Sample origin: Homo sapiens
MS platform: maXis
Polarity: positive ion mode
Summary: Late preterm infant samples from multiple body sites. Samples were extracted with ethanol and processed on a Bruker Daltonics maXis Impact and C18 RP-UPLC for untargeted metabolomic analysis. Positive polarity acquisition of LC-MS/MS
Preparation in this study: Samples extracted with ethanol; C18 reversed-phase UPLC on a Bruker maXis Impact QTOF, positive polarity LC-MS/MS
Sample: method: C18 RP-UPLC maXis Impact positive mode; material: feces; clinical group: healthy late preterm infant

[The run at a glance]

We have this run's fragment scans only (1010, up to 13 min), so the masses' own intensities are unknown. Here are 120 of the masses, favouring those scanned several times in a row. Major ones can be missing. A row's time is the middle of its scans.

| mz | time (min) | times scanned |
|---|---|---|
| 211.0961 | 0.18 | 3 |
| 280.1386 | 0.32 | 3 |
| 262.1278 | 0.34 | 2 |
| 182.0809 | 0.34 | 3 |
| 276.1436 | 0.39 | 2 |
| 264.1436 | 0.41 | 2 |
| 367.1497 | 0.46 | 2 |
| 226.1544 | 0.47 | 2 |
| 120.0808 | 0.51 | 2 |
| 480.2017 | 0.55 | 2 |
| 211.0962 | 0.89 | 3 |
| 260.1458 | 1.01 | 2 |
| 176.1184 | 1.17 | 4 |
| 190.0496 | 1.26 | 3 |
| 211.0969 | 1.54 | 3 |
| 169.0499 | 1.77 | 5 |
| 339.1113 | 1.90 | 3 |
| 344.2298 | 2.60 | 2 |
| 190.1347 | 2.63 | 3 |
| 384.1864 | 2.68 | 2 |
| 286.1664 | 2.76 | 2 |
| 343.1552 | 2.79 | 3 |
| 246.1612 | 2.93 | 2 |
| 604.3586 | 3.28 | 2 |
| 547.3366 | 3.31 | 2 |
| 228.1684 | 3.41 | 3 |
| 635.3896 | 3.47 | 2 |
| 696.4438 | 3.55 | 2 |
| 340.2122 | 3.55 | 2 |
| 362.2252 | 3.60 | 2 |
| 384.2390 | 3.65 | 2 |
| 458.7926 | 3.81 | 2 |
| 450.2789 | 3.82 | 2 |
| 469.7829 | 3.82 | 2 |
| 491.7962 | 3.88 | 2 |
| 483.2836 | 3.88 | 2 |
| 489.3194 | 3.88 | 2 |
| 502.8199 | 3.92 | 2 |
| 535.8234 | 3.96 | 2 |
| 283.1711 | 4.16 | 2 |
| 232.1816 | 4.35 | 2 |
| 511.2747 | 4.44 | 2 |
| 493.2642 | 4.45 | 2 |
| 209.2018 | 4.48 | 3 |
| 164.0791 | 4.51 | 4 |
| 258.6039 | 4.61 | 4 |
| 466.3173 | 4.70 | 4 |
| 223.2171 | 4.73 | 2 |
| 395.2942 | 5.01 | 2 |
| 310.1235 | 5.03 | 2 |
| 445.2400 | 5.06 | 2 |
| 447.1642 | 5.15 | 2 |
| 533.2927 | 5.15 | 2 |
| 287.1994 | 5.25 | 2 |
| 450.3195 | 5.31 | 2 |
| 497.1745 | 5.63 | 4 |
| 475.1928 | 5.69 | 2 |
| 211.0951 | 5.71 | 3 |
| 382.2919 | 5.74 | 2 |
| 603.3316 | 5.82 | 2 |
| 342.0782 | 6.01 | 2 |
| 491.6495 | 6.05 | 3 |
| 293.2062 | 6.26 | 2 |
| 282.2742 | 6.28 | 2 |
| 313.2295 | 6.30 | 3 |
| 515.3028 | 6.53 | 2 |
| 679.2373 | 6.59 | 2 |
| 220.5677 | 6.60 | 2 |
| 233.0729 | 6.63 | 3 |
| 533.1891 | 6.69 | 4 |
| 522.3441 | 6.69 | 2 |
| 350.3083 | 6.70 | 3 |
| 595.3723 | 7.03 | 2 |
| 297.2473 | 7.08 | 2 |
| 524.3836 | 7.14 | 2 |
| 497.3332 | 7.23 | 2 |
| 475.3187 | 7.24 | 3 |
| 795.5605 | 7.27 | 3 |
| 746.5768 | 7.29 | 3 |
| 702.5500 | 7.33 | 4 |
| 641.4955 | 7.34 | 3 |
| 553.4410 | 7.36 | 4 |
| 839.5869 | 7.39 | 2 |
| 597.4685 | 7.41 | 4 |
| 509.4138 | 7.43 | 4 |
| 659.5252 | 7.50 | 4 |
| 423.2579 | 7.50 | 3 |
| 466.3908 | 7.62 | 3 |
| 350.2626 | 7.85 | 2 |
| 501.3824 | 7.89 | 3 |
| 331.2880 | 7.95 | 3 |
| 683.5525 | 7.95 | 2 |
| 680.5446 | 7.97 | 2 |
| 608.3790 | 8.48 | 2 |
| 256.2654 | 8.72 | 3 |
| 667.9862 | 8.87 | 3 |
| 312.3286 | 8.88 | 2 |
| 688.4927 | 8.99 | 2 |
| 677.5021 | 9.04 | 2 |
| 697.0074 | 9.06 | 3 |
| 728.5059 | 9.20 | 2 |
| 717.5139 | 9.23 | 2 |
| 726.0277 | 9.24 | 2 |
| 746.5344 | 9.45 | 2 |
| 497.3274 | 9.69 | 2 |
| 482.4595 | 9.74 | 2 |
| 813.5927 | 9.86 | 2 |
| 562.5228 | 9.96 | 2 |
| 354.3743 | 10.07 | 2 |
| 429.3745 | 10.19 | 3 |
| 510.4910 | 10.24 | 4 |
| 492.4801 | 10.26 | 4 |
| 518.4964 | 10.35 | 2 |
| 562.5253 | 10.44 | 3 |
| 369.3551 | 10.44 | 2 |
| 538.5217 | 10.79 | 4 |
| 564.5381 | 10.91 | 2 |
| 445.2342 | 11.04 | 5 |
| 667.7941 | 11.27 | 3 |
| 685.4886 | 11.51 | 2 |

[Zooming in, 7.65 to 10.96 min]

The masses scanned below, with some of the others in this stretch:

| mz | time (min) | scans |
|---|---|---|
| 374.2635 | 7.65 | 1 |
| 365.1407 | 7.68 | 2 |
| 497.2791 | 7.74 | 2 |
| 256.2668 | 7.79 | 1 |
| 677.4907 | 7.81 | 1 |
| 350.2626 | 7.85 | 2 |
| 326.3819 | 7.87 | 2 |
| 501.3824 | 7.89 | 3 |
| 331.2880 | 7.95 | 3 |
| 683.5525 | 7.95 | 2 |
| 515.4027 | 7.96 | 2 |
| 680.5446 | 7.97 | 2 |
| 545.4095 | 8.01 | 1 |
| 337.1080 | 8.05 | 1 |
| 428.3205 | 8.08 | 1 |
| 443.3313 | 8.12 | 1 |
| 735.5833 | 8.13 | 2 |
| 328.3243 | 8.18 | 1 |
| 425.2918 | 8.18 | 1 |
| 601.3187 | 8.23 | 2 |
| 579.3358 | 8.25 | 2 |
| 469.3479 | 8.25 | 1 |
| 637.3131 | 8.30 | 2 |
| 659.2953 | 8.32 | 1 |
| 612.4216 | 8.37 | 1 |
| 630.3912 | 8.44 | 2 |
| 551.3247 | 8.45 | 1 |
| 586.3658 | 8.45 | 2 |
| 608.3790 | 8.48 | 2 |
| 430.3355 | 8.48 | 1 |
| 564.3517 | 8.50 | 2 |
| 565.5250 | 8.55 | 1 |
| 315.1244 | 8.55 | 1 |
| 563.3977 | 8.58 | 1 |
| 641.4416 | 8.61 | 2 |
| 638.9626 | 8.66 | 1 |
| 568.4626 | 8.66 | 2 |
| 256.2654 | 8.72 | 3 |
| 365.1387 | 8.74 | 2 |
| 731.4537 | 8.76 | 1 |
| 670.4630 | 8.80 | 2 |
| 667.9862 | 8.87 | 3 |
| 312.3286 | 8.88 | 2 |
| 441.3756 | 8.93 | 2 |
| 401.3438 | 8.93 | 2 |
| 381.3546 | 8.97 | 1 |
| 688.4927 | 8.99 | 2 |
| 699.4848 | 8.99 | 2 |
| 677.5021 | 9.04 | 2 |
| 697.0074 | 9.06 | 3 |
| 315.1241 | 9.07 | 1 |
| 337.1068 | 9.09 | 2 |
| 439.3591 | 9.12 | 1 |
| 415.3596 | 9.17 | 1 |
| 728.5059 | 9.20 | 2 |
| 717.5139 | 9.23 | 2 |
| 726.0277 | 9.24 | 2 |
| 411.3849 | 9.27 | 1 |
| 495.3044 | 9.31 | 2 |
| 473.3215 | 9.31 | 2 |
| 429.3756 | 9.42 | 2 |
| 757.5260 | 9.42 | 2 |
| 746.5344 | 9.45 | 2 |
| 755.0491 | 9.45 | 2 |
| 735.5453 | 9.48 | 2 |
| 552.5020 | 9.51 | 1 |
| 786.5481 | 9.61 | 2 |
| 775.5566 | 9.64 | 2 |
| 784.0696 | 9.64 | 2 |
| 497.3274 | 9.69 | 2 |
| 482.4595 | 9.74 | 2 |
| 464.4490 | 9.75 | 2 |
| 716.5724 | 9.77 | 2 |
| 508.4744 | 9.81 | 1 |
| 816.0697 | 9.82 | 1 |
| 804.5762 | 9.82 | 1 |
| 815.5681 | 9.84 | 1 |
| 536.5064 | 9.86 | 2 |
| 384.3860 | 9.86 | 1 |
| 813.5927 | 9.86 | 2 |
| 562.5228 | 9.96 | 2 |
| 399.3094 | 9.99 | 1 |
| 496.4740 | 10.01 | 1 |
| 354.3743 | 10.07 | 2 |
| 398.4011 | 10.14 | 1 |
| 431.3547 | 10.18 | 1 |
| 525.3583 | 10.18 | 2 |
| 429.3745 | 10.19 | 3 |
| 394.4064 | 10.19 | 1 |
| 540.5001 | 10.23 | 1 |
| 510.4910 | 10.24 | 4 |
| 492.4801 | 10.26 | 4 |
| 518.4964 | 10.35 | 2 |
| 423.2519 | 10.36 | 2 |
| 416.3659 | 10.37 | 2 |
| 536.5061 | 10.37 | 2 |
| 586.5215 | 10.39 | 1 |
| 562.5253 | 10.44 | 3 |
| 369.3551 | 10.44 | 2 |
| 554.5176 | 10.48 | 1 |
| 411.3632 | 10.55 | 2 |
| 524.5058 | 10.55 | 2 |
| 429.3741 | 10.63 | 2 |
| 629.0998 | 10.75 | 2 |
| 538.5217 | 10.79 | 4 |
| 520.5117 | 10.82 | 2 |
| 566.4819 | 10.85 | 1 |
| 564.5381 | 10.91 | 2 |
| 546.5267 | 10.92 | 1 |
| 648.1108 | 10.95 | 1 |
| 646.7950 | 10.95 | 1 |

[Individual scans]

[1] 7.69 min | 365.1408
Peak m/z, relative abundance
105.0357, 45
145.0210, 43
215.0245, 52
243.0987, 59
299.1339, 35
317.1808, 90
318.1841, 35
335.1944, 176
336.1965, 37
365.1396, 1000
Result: Tentative composition C20H22NaO5+. This scan alone may not settle the call.

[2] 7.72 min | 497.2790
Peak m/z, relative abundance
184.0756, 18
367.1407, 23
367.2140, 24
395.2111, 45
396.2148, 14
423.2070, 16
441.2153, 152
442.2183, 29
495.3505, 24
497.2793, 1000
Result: Tentative composition C24H42NaO9+. This scan alone may not settle the call.
Peak assignments: 367.1407 = C16H24NaO8+ | 395.2111 = C21H31O7+ | 441.2153 = C20H34NaO9+ (loss of C4H8) | 497.2793 = C24H42NaO9+ (precursor)

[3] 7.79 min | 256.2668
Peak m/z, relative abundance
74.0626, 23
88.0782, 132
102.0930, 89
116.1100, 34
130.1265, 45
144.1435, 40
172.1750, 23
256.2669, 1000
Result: Tentative composition C16H34NO+. This scan alone may not settle the call.

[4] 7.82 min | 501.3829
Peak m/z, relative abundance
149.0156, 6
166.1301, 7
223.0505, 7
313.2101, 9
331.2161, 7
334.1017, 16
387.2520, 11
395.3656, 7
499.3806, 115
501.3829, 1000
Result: Tentative composition C26H54NaO7+. This ion alone may not settle the call.

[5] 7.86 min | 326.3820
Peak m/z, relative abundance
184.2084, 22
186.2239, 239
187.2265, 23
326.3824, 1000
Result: Tentatively Didecyl-dimethylammonium, CCCCCCCCCC[N+](C)(C)CCCCCCCCCC or a related isomer (C22H48N, [M]+). This scan alone may not settle the call.
Peak assignments: 184.2084 = C12H26N+ | 186.2239 = C12H28N+ | 326.3824 = C22H48N+ (precursor)

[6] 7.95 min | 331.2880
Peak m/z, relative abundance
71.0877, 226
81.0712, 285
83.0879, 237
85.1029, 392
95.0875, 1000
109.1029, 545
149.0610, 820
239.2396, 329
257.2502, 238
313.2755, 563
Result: Tentatively the lipid MG 16:0 (C19H38O4, [M+H]+). This scan alone may not settle the call.
Peak assignments: 81.0712 = C6H9+ | 85.1029 = C6H13+ | 95.0875 = C7H11+ | 109.1029 = C8H13+ | 239.2396 = C16H31O+ (loss of C3H8O3) | 257.2502 = C16H33O2+ (loss of C3H6O2) | 313.2755 = C19H37O3+ (loss of H2O)

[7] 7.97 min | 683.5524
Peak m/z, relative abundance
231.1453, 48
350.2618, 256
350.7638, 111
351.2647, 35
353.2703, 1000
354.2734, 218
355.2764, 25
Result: Appears at about the same time as scan 6, and the two masses fit one molecule, C19H38O4, as [M+H]+ there and [2M+Na]+ here. So this ion is probably C38H76NaO8+.

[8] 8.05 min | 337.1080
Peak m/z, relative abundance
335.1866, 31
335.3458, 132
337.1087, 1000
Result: Tentative composition C18H18NaO5+. This scan alone may not settle the call.

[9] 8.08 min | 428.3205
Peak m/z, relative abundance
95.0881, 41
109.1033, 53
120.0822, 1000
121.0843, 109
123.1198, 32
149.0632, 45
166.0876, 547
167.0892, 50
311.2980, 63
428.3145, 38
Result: Tentatively the lipid FA 18:2 amide of phenylalanine (C27H41NO3, [M+H]+). This scan alone may not settle the call.
Peak assignments: 109.1033 = C8H13+ | 120.0822 = C8H10N+ | 166.0876 = C9H12NO2+ | 428.3145 = C27H42NO3+ (precursor)

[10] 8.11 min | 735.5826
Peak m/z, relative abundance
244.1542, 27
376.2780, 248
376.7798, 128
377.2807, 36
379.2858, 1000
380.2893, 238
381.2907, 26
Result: Tentative composition C42H80NaO8+. This scan alone may not settle the call.

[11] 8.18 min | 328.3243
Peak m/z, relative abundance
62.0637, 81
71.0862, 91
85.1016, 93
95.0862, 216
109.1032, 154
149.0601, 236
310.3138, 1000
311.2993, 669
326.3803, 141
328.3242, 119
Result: Tentatively NAE 18:0, CCCCCCCCCCCCCCCCCC(=O)NCCO or a related isomer (C20H41NO2, [M+H]+).
Peak assignments: 71.0862 = C5H11+ | 85.1016 = C6H13+ | 95.0862 = C7H11+ | 109.1032 = C8H13+ | 310.3138 = C20H40NO+ (loss of H2O) | 328.3242 = C20H42NO2+ (precursor)
Candidates for C20H41NO2 [M+H]+, with the chance of each: NAE 18:0, CCCCCCCCCCCCCCCCCC(=O)NCCO, p=0.37 | not listed, p=0.63

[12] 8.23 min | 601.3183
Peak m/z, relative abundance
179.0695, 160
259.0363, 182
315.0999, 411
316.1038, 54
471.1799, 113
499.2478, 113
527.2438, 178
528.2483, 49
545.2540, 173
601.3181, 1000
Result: Ion C28H51NaO10P+, likely [M+Na]+ of C28H51O10P; structure open. This scan alone may not settle the call.
Peak assignments: 471.1799 = C20H33NaO9P+ | 527.2438 = C24H41NaO9P+ (loss of C4H10O) | 545.2540 = C24H43NaO10P+ (loss of C4H8) | 601.3181 = C28H51NaO10P+ (precursor)

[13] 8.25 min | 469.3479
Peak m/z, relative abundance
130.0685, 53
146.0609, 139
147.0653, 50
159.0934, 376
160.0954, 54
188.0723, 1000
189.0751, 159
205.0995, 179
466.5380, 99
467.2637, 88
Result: Tentatively the lipid FA 18:1 amide of tryptophan (C29H44N2O3, [M+H]+). This scan alone may not settle the call.
Peak assignments: 146.0609 = C9H8NO+ | 159.0934 = C10H11N2+ | 188.0723 = C11H10NO2+

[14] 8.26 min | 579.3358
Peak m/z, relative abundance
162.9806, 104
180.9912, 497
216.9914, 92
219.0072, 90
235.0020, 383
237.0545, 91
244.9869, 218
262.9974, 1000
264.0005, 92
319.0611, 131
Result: Appears at about the same time as scan 12, and the two masses fit one molecule, C28H51O10P, as [M+Na]+ there and [M+H]+ here. That would make the ion C28H52O10P+.
Peak assignments: 162.9806 = C4H4O5P+ | 180.9912 = C4H6O6P+ | 216.9914 = C7H6O6P+ | 244.9869 = C8H6O7P+
Candidates for C28H51O10P [M+H]+, with the chance of each: CCCCOC(=O)CC(C(=O)OCCCC)P(=O)(OCCCC)C(CC(=O)OCCCC)C(=O)OCCCC (in silico), p=0.11 | not listed, p=0.89

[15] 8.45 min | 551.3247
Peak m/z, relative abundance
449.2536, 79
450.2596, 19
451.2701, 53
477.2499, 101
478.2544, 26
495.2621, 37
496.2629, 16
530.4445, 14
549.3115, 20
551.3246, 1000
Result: Tentative composition C33H44FN2O4+. This scan alone may not settle the call.
Peak assignments: 449.2536 = C29H34FO3+ | 451.2701 = C29H36FO3+ | 477.2499 = C30H34FO4+ (loss of C3H10N2) | 495.2621 = C29H36FN2O4+ (loss of C4H8) | 551.3246 = C33H44FN2O4+ (precursor)
Candidates for C33H43FN2O4 [M+H]+, with the chance of each: Cc1nc2c(cc(C3CCC(C)(C)CC3)n2C)c(-c2cc(F)c3c(c2C)CCCO3)c1C(OC(C)(C)C)C(=O)O, p=0.27 | not listed, p=0.73

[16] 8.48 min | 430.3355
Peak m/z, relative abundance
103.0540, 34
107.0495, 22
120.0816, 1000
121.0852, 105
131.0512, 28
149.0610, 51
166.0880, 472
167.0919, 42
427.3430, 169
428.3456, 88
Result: Ion C27H44NO3+, likely [M+H]+ of C27H43NO3; structure open. Class: Carboxylic acids and derivatives.
Peak assignments: 120.0816 = C8H10N+ | 149.0610 = C9H9O2+ | 166.0880 = C9H12NO2+

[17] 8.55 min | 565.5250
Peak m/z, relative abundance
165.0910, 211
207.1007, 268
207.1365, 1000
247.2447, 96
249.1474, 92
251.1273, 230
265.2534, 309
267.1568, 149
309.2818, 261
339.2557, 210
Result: Tentative composition C36H69O4+. Class: Fatty Acyls. This scan alone may not settle the call.
Peak assignments: 165.0910 = C10H13O2+ | 207.1365 = C13H19O2+ | 247.2447 = C18H31+ | 265.2534 = C18H33O+ | 309.2818 = C20H37O2+ | 339.2557 = C20H35O4+

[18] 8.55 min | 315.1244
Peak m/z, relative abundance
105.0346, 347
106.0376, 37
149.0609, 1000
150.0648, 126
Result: [M+H]+ of C18H18O5; probably Diethylene glycol dibenzoate, O=C(OCCOCCOC(=O)c1ccccc1)c1ccccc1 or a near isomer.
Peak assignments: 105.0346 = C7H5O+ | 149.0609 = C9H9O2+
Candidates for C18H18O5 [M+H]+, with the chance of each: Diethylene glycol dibenzoate, O=C(OCCOCCOC(=O)c1ccccc1)c1ccccc1, p=0.45 | not listed, p=0.55

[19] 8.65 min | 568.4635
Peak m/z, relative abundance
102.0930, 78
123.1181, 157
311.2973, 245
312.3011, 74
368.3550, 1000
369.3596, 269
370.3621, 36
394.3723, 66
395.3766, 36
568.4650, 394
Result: Ion C33H62NO6+, likely [M+H]+ of C33H61NO6; structure open.
Peak assignments: 102.0930 = C5H12NO+ | 123.1181 = C9H15+ | 311.2973 = C20H39O2+ | 368.3550 = C23H46NO2+ | 394.3723 = C25H48NO2+ | 568.4650 = C33H62NO6+ (precursor)
Candidates for C33H61NO6 [M+H]+, with the chance of each: CCCCCCCCCCCCCCCCCC(=O)OCCN1C(C)(C)CC(OC(=O)CCC(=O)O)CC1(C)C (in silico), p=0.22 | not listed, p=0.78

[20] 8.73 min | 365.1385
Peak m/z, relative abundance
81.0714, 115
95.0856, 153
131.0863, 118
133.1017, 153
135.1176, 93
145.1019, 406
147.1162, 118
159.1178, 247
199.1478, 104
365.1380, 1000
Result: Tentative composition C22H21O5+.
Peak assignments: 81.0714 = C6H9+ | 95.0856 = C7H11+ | 131.0863 = C10H11+ | 133.1017 = C10H13+ | 135.1176 = C10H15+ | 145.1019 = C11H13+ | 147.1162 = C11H15+ | 159.1178 = C12H15+ | 365.1380 = C22H21O5+ (precursor)

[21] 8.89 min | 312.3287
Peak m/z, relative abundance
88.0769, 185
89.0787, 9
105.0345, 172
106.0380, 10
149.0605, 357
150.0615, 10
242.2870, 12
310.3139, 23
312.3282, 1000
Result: Tentative composition C20H42NO+. This scan alone may not settle the call.

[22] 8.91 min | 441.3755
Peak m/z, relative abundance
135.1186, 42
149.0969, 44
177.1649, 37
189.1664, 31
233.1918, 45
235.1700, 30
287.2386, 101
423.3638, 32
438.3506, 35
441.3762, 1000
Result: [M+H]+ of C30H48O2, probably 11-oxo-alpha-amyrin, CC1CCC2(C)CCC3(C)C(=CC(=O)C4C5(C)CCC(O)C(C)(C)C5CCC43C)C2C1C. Class: Prenol lipids.
Peak assignments: 135.1186 = C10H15+ | 149.0969 = C10H13O+ | 177.1649 = C13H21+ | 189.1664 = C14H21+ | 233.1918 = C16H25O+ | 235.1700 = C15H23O2+ | 287.2386 = C20H31O+ | 423.3638 = C30H47O+ (loss of H2O) | 441.3762 = C30H49O2+ (precursor)
Candidates for C30H48O2 [M+H]+, with the chance of each: 11-oxo-alpha-amyrin, CC1CCC2(C)CCC3(C)C(=CC(=O)C4C5(C)CCC(O)C(C)(C)C5CCC43C)C2C1C, p=0.71 | 11-oxo-beta-amyrin, CC1(C)CCC2(C)CCC3(C)C(=CC(=O)C4C5(C)CCC(O)C(C)(C)C5CCC43C)C2C1, p=0.16 | not listed, p=0.13

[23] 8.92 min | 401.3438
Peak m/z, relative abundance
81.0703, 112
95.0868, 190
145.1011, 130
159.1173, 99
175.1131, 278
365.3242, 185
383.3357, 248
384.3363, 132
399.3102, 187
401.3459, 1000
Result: Ion C27H45O2+, likely [M+H]+ of C27H44O2; structure open. Class: Steroids and steroid derivatives. This scan alone may not settle the call.
Peak assignments: 81.0703 = C6H9+ | 95.0868 = C7H11+ | 145.1011 = C11H13+ | 159.1173 = C12H15+ | 175.1131 = C12H15O+ | 365.3242 = C27H41+ (loss of 2 H2O) | 383.3357 = C27H43O+ (loss of H2O) | 401.3459 = C27H45O2+ (precursor)
Candidates for C27H44O2 [M+H]+, with the chance of each: 7-Oxocholesterol, CC(C)CCCC(C)C1CCC2C3C(=O)C=C4CC(O)CCC4(C)C3CCC12C, p=0.48 | CC(C)CCCC(C)C1CCC2C3C(=O)C=C4CCCC(O)C4(C)C3CCC12C, p=0.04 | CC(C)CCCC(C)C1CCC2C3CC=C4CC(O)CC(=O)C4(C)C3CCC12C, p=0.03 | not listed, p=0.45

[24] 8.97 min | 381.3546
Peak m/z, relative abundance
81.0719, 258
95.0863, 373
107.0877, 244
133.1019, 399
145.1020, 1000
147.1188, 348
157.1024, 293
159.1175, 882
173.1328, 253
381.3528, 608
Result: Ion C28H45+, likely [M+H-2H2O]+ of C28H48O2; structure open. Class: Steroids and steroid derivatives.
Peak assignments: 81.0719 = C6H9+ | 95.0863 = C7H11+ | 133.1019 = C10H13+ | 145.1020 = C11H13+ | 147.1188 = C11H15+ | 157.1024 = C12H13+ | 159.1175 = C12H15+ | 173.1328 = C13H17+ | 381.3528 = C28H45+ (precursor)
Candidates for C28H48O2 [M+H-2H2O]+, with the chance of each: CC(C)C(C)CCC(C)C1CCC2C3C(O)C=C4CC(O)CCC4(C)C3CCC12C, p=0.10 | not listed, p=0.90

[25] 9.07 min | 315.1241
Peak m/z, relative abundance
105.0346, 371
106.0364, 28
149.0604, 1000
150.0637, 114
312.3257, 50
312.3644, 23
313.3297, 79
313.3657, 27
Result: [M+H]+ of C18H18O5; probably Diethylene glycol dibenzoate, O=C(OCCOCCOC(=O)c1ccccc1)c1ccccc1 or a near isomer.
Peak assignments: 105.0346 = C7H5O+ | 149.0604 = C9H9O2+
Candidates for C18H18O5 [M+H]+, with the chance of each: Diethylene glycol dibenzoate, O=C(OCCOCCOC(=O)c1ccccc1)c1ccccc1, p=0.45 | not listed, p=0.55

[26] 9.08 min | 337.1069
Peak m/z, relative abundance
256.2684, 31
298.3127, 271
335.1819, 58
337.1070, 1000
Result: Tentative composition C18H18NaO5+. This scan alone may not settle the call.

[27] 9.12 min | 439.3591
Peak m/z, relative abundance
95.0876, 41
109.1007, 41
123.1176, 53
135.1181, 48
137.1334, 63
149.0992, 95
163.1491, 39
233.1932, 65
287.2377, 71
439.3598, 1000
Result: Ion C30H47O2+, likely [M+H]+ of C30H46O2; structure open. Class: Prenol lipids. This scan alone may not settle the call.
Peak assignments: 95.0876 = C7H11+ | 109.1007 = C8H13+ | 123.1176 = C9H15+ | 135.1181 = C10H15+ | 137.1334 = C10H17+ | 163.1491 = C12H19+ | 233.1932 = C16H25O+ | 287.2377 = C20H31O+ | 439.3598 = C30H47O2+ (precursor)
Candidates for C30H46O2 [M+H]+, with the chance of each: CC1(CO)CCC2(C)CCC3(C)C(=CC(=O)C4C5(C)CC=CC(C)(C)C5CCC43C)C2C1, p=0.05 | CC1CCC2(C)CCC3(C)C(=CC(=O)C4C5(C)CCC(=O)C(C)(C)C5CCC43C)C2C1C, p=0.05 | Olean-12-ene-3,11-dione, CC1(C)CCC2(C)CCC3(C)C(=CC(=O)C4C5(C)CCC(=O)C(C)(C)C5CCC43C)C2C1, p=0.05 | not listed, p=0.85

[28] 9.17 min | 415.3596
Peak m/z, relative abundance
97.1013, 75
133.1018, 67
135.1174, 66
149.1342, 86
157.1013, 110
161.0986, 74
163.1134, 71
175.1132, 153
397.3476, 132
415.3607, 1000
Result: Tentative composition C28H47O2+. This scan alone may not settle the call.
Peak assignments: 97.1013 = C7H13+ | 133.1018 = C10H13+ | 135.1174 = C10H15+ | 149.1342 = C11H17+ | 157.1013 = C12H13+ | 163.1134 = C11H15O+ | 175.1132 = C12H15O+ | 397.3476 = C28H45O+ (loss of H2O) | 415.3607 = C28H47O2+ (precursor)
Candidates for C28H46O2 [M+H]+, with the chance of each: CC(C)C(C)CCC(C)C1CCC2C3C(C=O)=C4CC(O)CCC4(C)C3CCC12C, p=0.14 | CCC(CCCC1CCC2C3C(=O)C=C4CC(O)CCC4(C)C3CCC12C)C(C)C, p=0.07 | 7-Ketocampesterol, CC(C)C(C)CCC(C)C1CCC2C3C(=O)C=C4CC(O)CCC4(C)C3CCC12C, p=0.06 | CC(CCCC(C)(C)C)C1CCC2C3C(=O)C=C4CC(O)CCC4(C)C3CCC12C, p=0.04 | not listed, p=0.69

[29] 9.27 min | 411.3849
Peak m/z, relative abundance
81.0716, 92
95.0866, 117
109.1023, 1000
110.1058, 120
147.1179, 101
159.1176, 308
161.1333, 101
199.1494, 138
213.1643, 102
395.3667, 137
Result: Ion C26H51O3+, likely [M+H]+ of C26H50O3; structure open. This scan alone may not settle the call.
Peak assignments: 81.0716 = C6H9+ | 95.0866 = C7H11+ | 109.1023 = C8H13+ | 147.1179 = C11H15+ | 159.1176 = C12H15+ | 161.1333 = C12H17+

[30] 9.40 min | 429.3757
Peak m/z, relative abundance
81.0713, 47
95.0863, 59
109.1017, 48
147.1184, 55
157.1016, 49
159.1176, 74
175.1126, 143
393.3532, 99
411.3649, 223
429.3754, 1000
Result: Ion C29H49O2+, likely [M+H]+ of C29H48O2; structure open.
Peak assignments: 81.0713 = C6H9+ | 95.0863 = C7H11+ | 109.1017 = C8H13+ | 147.1184 = C11H15+ | 157.1016 = C12H13+ | 159.1176 = C12H15+ | 175.1126 = C12H15O+ | 393.3532 = C29H45+ (loss of 2 H2O) | 411.3649 = C29H47O+ (loss of H2O) | 429.3754 = C29H49O2+ (precursor)
Candidates for C29H48O2 [M+H]+, with the chance of each: CCC(CCC(C)C1CCC2C3C(=O)C=C4CC(O)CCC4(C)C3CCC12C)C(C)C, p=0.13 | CCC(CCC(C)C1CCC2C3C(C=O)=C4CC(O)CCC4(C)C3CCC12C)C(C)C, p=0.08 | Stigmastane-3,6-dione, CCC(CCC(C)C1CCC2C3CC(=O)C4CC(=O)CCC4(C)C3CCC12C)C(C)C, p=0.04 | not listed, p=0.75

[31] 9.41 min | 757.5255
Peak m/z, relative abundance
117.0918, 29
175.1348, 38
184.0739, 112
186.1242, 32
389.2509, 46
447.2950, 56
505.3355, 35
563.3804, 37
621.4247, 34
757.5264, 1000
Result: Tentative composition C42H75N2NaO6P+. This ion alone may not settle the call.
Peak assignments: 117.0918 = C6H13O2+ | 186.1242 = C11H17NNa+ | 757.5264 = C42H75N2NaO6P+ (precursor)

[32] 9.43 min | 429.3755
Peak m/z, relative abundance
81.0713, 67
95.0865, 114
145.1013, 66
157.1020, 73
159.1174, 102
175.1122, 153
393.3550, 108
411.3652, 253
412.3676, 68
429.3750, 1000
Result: Tentatively CCC(CCC(C)C1CCC2C3C(=O)C=C4CC(O)CCC4(C)C3CCC12C)C(C)C or a related isomer (C29H48O2, [M+H]+). Class: Steroids and steroid derivatives.
Peak assignments: 81.0713 = C6H9+ | 95.0865 = C7H11+ | 145.1013 = C11H13+ | 157.1020 = C12H13+ | 159.1174 = C12H15+ | 175.1122 = C12H15O+ | 393.3550 = C29H45+ (loss of 2 H2O) | 411.3652 = C29H47O+ (loss of H2O) | 429.3750 = C29H49O2+ (precursor)
Candidates for C29H48O2 [M+H]+, with the chance of each: CCC(CCC(C)C1CCC2C3C(=O)C=C4CC(O)CCC4(C)C3CCC12C)C(C)C, p=0.35 | CCC(CCC(C)C1CCC2C3C(C=O)=C4CC(O)CCC4(C)C3CCC12C)C(C)C, p=0.07 | Stigmastane-3,6-dione, CCC(CCC(C)C1CCC2C3CC(=O)C4CC(=O)CCC4(C)C3CCC12C)C(C)C, p=0.05 | not listed, p=0.53

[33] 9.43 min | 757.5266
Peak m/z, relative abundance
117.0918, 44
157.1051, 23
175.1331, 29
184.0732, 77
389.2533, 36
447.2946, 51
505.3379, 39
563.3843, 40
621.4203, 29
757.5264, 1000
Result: Tentative composition C42H75N2NaO6P+. This ion alone may not settle the call.
Peak assignments: 117.0918 = C6H13O2+ | 175.1331 = C9H19O3+ | 757.5264 = C42H75N2NaO6P+ (precursor)

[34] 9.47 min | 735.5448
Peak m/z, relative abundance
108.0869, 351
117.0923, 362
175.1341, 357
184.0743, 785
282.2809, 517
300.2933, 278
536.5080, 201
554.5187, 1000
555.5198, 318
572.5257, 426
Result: Tentative composition C42H76N2O6P+.
Peak assignments: 117.0923 = C6H13O2+ | 175.1341 = C9H19O3+ | 282.2809 = C18H36NO+ | 300.2933 = C18H38NO2+ | 536.5080 = C34H66NO3+

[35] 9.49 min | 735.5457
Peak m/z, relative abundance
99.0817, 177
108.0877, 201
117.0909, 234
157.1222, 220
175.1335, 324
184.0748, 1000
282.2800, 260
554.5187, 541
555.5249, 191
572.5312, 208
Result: Likely the lipid SM 37:6;O2 (C42H75N2O6P, [M+H]+).
Peak assignments: 99.0817 = C6H11O+ | 117.0909 = C6H13O2+ | 157.1222 = C9H17O2+ | 175.1335 = C9H19O3+ | 282.2800 = C18H36NO+

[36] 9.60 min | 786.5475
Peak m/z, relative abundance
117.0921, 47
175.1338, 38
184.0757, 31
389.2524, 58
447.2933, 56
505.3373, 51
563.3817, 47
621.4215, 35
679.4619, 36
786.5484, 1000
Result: Tentative composition C44H78NNaO7P+. This ion alone may not settle the call.
Peak assignments: 117.0921 = C6H13O2+ | 175.1338 = C9H19O3+ | 786.5484 = C44H78NNaO7P+ (precursor)

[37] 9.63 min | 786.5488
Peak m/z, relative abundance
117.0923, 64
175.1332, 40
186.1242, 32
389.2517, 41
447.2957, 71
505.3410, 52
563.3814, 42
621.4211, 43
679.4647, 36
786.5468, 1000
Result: Tentative composition C44H78NNaO7P+. This ion alone may not settle the call.
Peak assignments: 117.0923 = C6H13O2+ | 175.1332 = C9H19O3+ | 186.1242 = C11H17NNa+ | 786.5468 = C44H78NNaO7P+ (precursor)

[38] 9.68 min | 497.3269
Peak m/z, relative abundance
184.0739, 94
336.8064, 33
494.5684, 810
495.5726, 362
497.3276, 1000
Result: Composition C29H46NaO5+; not identified further. This ion alone may not settle the call. Much of the strong signal is not assigned to this ion.

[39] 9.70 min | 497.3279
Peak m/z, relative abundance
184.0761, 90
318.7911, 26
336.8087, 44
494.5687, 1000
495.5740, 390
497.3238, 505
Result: Composition C29H46NaO5+; not identified further. This ion alone may not settle the call. Much of the strong signal is not assigned to this ion.

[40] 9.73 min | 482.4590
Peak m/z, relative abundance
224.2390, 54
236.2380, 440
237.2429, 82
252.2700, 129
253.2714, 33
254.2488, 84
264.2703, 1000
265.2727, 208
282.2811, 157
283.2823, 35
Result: Ion C30H60NO3+, likely [M+H]+ of C30H59NO3; structure open. Class: Sphingolipids.
Peak assignments: 224.2390 = C15H30N+ | 236.2380 = C16H30N+ | 252.2700 = C17H34N+ | 254.2488 = C16H32NO+ | 264.2703 = C18H34N+ | 282.2811 = C18H36NO+

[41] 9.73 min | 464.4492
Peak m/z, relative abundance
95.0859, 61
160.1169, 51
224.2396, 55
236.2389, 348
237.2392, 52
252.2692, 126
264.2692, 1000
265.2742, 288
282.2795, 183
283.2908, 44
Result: Elutes with scan 40, and together they fit one molecule, C30H59NO3, as [M+H]+ there and [M+H-H2O]+ here. Tentatively the lipid Cer 30:1;O2 (C30H59NO3, [M+H-H2O]+).
Peak assignments: 95.0859 = C7H11+ | 224.2396 = C15H30N+ | 236.2389 = C16H30N+ | 252.2692 = C17H34N+ | 264.2692 = C18H34N+ | 282.2795 = C18H36NO+

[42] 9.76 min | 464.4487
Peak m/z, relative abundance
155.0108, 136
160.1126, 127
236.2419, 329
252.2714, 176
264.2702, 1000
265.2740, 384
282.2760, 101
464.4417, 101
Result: Elutes with scan 40, and together they fit one molecule, C30H59NO3, as [M+H]+ there and [M+H-H2O]+ here. Tentatively the lipid Cer 30:1;O2 (C30H59NO3, [M+H-H2O]+).
Peak assignments: 160.1126 = C11H14N+ | 252.2714 = C17H34N+ | 264.2702 = C18H34N+

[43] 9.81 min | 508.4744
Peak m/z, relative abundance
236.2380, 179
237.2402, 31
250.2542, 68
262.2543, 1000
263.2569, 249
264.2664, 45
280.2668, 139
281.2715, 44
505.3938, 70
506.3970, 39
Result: Tentatively the lipid Cer 32:2;O2 (C32H61NO3, [M+H]+).
Peak assignments: 236.2380 = C16H30N+ | 250.2542 = C17H32N+ | 262.2543 = C18H32N+ | 264.2664 = C18H34N+ | 280.2668 = C18H34NO+

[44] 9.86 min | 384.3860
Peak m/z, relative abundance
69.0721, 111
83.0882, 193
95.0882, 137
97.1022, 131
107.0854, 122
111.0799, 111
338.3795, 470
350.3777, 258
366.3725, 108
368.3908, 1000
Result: Tentative composition C24H50NO2+. This scan alone may not settle the call.

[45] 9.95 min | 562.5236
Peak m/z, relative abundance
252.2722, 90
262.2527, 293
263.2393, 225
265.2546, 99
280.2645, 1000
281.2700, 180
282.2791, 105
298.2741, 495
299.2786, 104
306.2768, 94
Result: Tentative composition C36H68NO3+.
Peak assignments: 252.2722 = C17H34N+ | 262.2527 = C18H32N+ | 263.2393 = C18H31O+ | 265.2546 = C18H33O+ | 280.2645 = C18H34NO+ | 282.2791 = C18H36NO+ | 298.2741 = C18H36NO2+ | 306.2768 = C20H36NO+

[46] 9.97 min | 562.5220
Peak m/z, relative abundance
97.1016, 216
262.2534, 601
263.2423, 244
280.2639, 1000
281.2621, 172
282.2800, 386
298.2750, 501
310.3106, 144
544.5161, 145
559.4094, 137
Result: Tentative composition C36H68NO3+.
Peak assignments: 97.1016 = C7H13+ | 262.2534 = C18H32N+ | 280.2639 = C18H34NO+ | 282.2800 = C18H36NO+ | 298.2750 = C18H36NO2+ | 310.3106 = C20H40NO+ | 544.5161 = C36H66NO2+ (loss of H2O)

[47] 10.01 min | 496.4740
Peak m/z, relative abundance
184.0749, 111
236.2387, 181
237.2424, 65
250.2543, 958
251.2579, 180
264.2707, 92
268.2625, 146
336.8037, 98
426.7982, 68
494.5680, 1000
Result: Composition C31H62NO3+; not identified further.

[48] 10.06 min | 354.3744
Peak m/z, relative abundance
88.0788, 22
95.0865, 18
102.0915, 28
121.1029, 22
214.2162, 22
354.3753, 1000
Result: Tentative composition C23H48NO+.
Peak assignments: 95.0865 = C7H11+ | 102.0915 = C5H12NO+ | 121.1029 = C9H13+ | 214.2162 = C13H28NO+ | 354.3753 = C23H48NO+ (precursor)
Candidates for C23H47NO [M+H]+, with the chance of each: N-octadecylpentanamide, CCCCCCCCCCCCCCCCCCNC(=O)CCCC, p=0.12 | tricosanamide, CCCCCCCCCCCCCCCCCCCCCCC(N)=O, p=0.06 | not listed, p=0.82

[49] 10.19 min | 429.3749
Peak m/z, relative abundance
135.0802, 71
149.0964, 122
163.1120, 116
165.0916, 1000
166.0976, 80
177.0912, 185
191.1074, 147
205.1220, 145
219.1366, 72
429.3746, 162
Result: Ion C29H49O2+, likely [M+H]+ of C29H48O2; structure open. This scan alone may not settle the call.
Peak assignments: 135.0802 = C9H11O+ | 149.0964 = C10H13O+ | 163.1120 = C11H15O+ | 165.0916 = C10H13O2+ | 177.0912 = C11H13O2+ | 191.1074 = C12H15O2+ | 205.1220 = C13H17O2+ | 219.1366 = C14H19O2+ | 429.3746 = C29H49O2+ (precursor)
Candidates for C29H48O2 [M+H]+, with the chance of each: Cc1c(C)c2c(c(C)c1O)CCC(C)(C=CCC(C)CCCC(C)CCCC(C)C)O2, p=0.15 | Cc1c(C)c2c(c(C)c1O)CCC(C)(CCCC(C)CCCC(C)CCC1CC1C)O2, p=0.04 | C=C(C)C(CCC(C)CCCC(C)C)CCC1(C)CCc2c(C)c(O)c(C)c(C)c2O1, p=0.04 | CCCCCCCCCCCCCC=CCC1(C)CCc2c(C)c(O)c(C)c(C)c2O1, p=0.03 | not listed, p=0.74

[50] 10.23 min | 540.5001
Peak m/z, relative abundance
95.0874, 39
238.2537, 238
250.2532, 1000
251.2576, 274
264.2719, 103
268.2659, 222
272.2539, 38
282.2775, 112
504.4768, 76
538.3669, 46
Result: Composition C33H66NO4+; not identified further.
Peak assignments: 238.2537 = C16H32N+ | 250.2532 = C17H32N+ | 264.2719 = C18H34N+ | 268.2659 = C17H34NO+ | 282.2775 = C18H36NO+ | 504.4768 = C33H62NO2+ (loss of 2 H2O)

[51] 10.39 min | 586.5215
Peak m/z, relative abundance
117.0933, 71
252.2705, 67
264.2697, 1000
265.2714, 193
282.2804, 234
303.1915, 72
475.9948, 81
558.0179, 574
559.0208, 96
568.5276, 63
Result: Ion C38H68NO3+, likely [M+H]+ of C38H67NO3; structure open. This scan alone may not settle the call.
Peak assignments: 252.2705 = C17H34N+ | 264.2697 = C18H34N+ | 282.2804 = C18H36NO+

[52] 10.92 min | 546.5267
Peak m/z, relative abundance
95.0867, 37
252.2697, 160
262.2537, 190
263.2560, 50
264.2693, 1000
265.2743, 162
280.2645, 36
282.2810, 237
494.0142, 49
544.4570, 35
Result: Ion C36H68NO2+, likely [M+H-H2O]+ of C36H69NO3; structure open. Class: Sphingolipids.
Peak assignments: 252.2697 = C17H34N+ | 262.2537 = C18H32N+ | 264.2693 = C18H34N+ | 282.2810 = C18H36NO+

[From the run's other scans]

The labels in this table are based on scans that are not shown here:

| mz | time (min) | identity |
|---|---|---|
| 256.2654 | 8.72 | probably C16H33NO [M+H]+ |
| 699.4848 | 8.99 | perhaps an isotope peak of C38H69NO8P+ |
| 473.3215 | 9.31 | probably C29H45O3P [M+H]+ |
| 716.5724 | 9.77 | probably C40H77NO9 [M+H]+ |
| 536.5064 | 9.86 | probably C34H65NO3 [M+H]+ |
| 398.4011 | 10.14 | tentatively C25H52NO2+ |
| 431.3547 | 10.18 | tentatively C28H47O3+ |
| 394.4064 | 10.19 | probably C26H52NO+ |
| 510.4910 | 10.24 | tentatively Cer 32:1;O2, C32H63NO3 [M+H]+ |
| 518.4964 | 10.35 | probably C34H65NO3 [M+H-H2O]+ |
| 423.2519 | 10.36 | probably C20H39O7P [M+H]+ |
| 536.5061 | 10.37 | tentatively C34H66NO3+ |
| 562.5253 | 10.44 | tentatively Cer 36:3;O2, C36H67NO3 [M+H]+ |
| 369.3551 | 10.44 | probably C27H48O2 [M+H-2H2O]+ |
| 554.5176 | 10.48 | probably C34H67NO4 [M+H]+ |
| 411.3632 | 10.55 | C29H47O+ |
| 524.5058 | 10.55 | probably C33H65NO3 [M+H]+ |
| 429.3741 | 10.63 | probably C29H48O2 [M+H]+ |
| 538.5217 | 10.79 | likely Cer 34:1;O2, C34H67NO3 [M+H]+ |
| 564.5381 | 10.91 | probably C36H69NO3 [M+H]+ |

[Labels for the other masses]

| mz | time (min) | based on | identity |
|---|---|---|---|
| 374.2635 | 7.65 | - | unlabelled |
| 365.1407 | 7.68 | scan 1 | tentatively C20H22NaO5+ |
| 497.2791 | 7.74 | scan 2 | tentatively C24H42NaO9+ |
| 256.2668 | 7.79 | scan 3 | tentatively C16H34NO+ |
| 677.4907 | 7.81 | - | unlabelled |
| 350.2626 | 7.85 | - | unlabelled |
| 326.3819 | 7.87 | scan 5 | tentatively Didecyl-dimethylammonium or an isomer, C22H48N [M]+, usually a lab contaminant |
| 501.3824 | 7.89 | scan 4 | tentatively C26H54NaO7+ |
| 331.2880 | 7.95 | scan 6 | tentatively MG 16:0, C19H38O4 [M+H]+ |
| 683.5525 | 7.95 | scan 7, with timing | probably [2M+Na]+ of the molecule that gives 331.2880 (tentatively MG 16:0) |
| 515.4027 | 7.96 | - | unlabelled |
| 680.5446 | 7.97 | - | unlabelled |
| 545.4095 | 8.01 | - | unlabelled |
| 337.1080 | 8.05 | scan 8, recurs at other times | tentatively C18H18NaO5+ (perhaps background, or a peak's tail) |
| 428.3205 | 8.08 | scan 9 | tentatively FA 18:2 amide of phenylalanine, C27H41NO3 [M+H]+ |
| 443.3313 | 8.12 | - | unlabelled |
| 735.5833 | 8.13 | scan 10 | tentatively C42H80NaO8+ |
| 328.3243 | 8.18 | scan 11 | tentatively NAE 18:0 or an isomer, C20H41NO2 [M+H]+ |
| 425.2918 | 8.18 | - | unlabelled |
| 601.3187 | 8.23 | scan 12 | probably C28H51O10P [M+Na]+ |
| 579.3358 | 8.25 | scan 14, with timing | probably [M+H]+ of the molecule that gives 601.3187 (C28H51O10P) |
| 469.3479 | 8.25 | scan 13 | tentatively FA 18:1 amide of tryptophan, C29H44N2O3 [M+H]+ |
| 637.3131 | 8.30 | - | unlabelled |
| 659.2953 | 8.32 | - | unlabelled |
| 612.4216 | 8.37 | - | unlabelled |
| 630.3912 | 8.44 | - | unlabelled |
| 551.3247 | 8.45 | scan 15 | tentatively C33H44FN2O4+ |
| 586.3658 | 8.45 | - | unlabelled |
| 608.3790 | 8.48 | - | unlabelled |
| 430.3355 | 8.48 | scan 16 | probably C27H43NO3 [M+H]+ |
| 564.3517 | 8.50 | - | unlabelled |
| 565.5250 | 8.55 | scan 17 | tentatively C36H69O4+ |
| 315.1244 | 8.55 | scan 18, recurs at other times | likely Diethylene glycol dibenzoate or an isomer, C18H18O5 [M+H]+, usually a lab contaminant (perhaps background, or a peak's tail) |
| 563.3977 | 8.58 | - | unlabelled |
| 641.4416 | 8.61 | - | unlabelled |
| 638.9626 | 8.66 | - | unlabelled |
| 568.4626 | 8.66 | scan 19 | probably C33H61NO6 [M+H]+ |
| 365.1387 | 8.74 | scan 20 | tentatively C22H21O5+ |
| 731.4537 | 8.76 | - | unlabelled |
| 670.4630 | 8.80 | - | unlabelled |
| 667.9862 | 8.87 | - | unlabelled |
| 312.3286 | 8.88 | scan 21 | tentatively C20H42NO+ |
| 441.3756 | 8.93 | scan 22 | likely 11-oxo-alpha-amyrin, C30H48O2 [M+H]+ |
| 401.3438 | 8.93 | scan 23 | probably C27H44O2 [M+H]+ |
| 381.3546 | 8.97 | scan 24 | probably C28H48O2 [M+H-2H2O]+ |
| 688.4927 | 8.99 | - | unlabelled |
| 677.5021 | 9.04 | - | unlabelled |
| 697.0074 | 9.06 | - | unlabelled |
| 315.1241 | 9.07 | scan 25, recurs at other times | likely Diethylene glycol dibenzoate or an isomer, C18H18O5 [M+H]+, usually a lab contaminant (perhaps background, or a peak's tail) |
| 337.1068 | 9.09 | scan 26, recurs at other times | tentatively C18H18NaO5+ (perhaps background, or a peak's tail) |
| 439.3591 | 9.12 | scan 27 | probably C30H46O2 [M+H]+ |
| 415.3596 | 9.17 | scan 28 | tentatively C28H47O2+ |
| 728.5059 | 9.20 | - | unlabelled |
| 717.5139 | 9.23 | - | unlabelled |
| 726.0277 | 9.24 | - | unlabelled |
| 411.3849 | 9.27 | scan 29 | probably C26H50O3 [M+H]+ |
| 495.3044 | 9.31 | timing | probably [M+Na]+ of the molecule that gives 473.3215 (C29H45O3P) |
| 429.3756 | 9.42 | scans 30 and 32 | tentatively CCC(CCC(C)C1CCC2C3C(=O)C=C4CC(O)CCC4(C)C3CCC12C)C(C)C or an isomer, C29H48O2 [M+H]+ |
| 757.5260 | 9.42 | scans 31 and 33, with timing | probably [M+Na]+ of the molecule that gives 735.5453 (likely SM 37:6;O2) |
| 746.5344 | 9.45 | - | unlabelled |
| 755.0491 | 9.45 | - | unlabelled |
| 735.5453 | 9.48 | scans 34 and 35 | likely SM 37:6;O2, C42H75N2O6P [M+H]+ |
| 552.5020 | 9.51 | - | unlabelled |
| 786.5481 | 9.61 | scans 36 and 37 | tentatively C44H78NNaO7P+ |
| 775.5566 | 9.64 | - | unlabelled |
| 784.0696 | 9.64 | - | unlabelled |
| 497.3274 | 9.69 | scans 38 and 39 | probably C29H46NaO5+ (the spectrum may be mixed) |
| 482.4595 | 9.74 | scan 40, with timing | probably [M+H]+ of the molecule that gives 464.4490 (tentatively Cer 30:1;O2) |
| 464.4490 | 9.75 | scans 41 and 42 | tentatively Cer 30:1;O2, C30H59NO3 [M+H-H2O]+ |
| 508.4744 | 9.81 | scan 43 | tentatively Cer 32:2;O2, C32H61NO3 [M+H]+ |
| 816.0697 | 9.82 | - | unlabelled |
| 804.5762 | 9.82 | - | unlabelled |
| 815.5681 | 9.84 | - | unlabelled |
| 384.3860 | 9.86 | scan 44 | tentatively C24H50NO2+ |
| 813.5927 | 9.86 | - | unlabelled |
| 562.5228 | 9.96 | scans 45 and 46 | tentatively C36H68NO3+ |
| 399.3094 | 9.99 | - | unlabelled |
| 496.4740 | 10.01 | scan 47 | probably C31H62NO3+ |
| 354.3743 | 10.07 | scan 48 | tentatively C23H48NO+ |
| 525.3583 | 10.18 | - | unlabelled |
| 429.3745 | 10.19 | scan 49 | probably C29H48O2 [M+H]+ |
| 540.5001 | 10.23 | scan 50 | C33H66NO4+ |
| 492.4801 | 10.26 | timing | probably [M+H-H2O]+ of the molecule that gives 510.4910 (tentatively Cer 32:1;O2) |
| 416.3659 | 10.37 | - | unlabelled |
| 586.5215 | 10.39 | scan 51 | probably C38H67NO3 [M+H]+ |
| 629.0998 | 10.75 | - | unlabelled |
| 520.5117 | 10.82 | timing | probably [M+H-H2O]+ of the molecule that gives 538.5217 (likely Cer 34:1;O2) |
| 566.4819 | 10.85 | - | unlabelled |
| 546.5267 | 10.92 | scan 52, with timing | probably [M+H-H2O]+ of the molecule that gives 564.5381 (C36H69NO3) |
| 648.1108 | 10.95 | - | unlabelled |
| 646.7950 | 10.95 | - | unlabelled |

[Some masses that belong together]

- At 7.95 min, 2 masses probably come from one molecule, tentatively MG 16:0 (C19H38O4): 331.2880 [M+H]+ and 683.5525 [2M+Na]+.
- At 8.23 min, 2 masses probably come from one molecule, C28H51O10P: 601.3187 [M+Na]+ and 579.3358 [M+H]+.
- At 9.31 min, 2 masses probably come from one molecule, C29H45O3P: 473.3215 [M+H]+ and 495.3044 [M+Na]+.
- At 9.48 min, 2 masses probably come from one molecule, likely SM 37:6;O2 (C42H75N2O6P): 735.5453 [M+H]+ and 757.5260 [M+Na]+.
- At 9.75 min, 2 masses probably come from one molecule, tentatively Cer 30:1;O2 (C30H59NO3): 464.4490 [M+H-H2O]+ and 482.4595 [M+H]+.
- At 10.24 min, 2 masses probably come from one molecule, tentatively Cer 32:1;O2 (C32H63NO3): 510.4910 [M+H]+ and 492.4801 [M+H-H2O]+.
- At 10.79 min, 2 masses probably come from one molecule, likely Cer 34:1;O2 (C34H67NO3): 538.5217 [M+H]+ and 520.5117 [M+H-H2O]+.
- At 10.91 min, 2 masses probably come from one molecule, C36H69NO3: 564.5381 [M+H]+ and 546.5267 [M+H-H2O]+.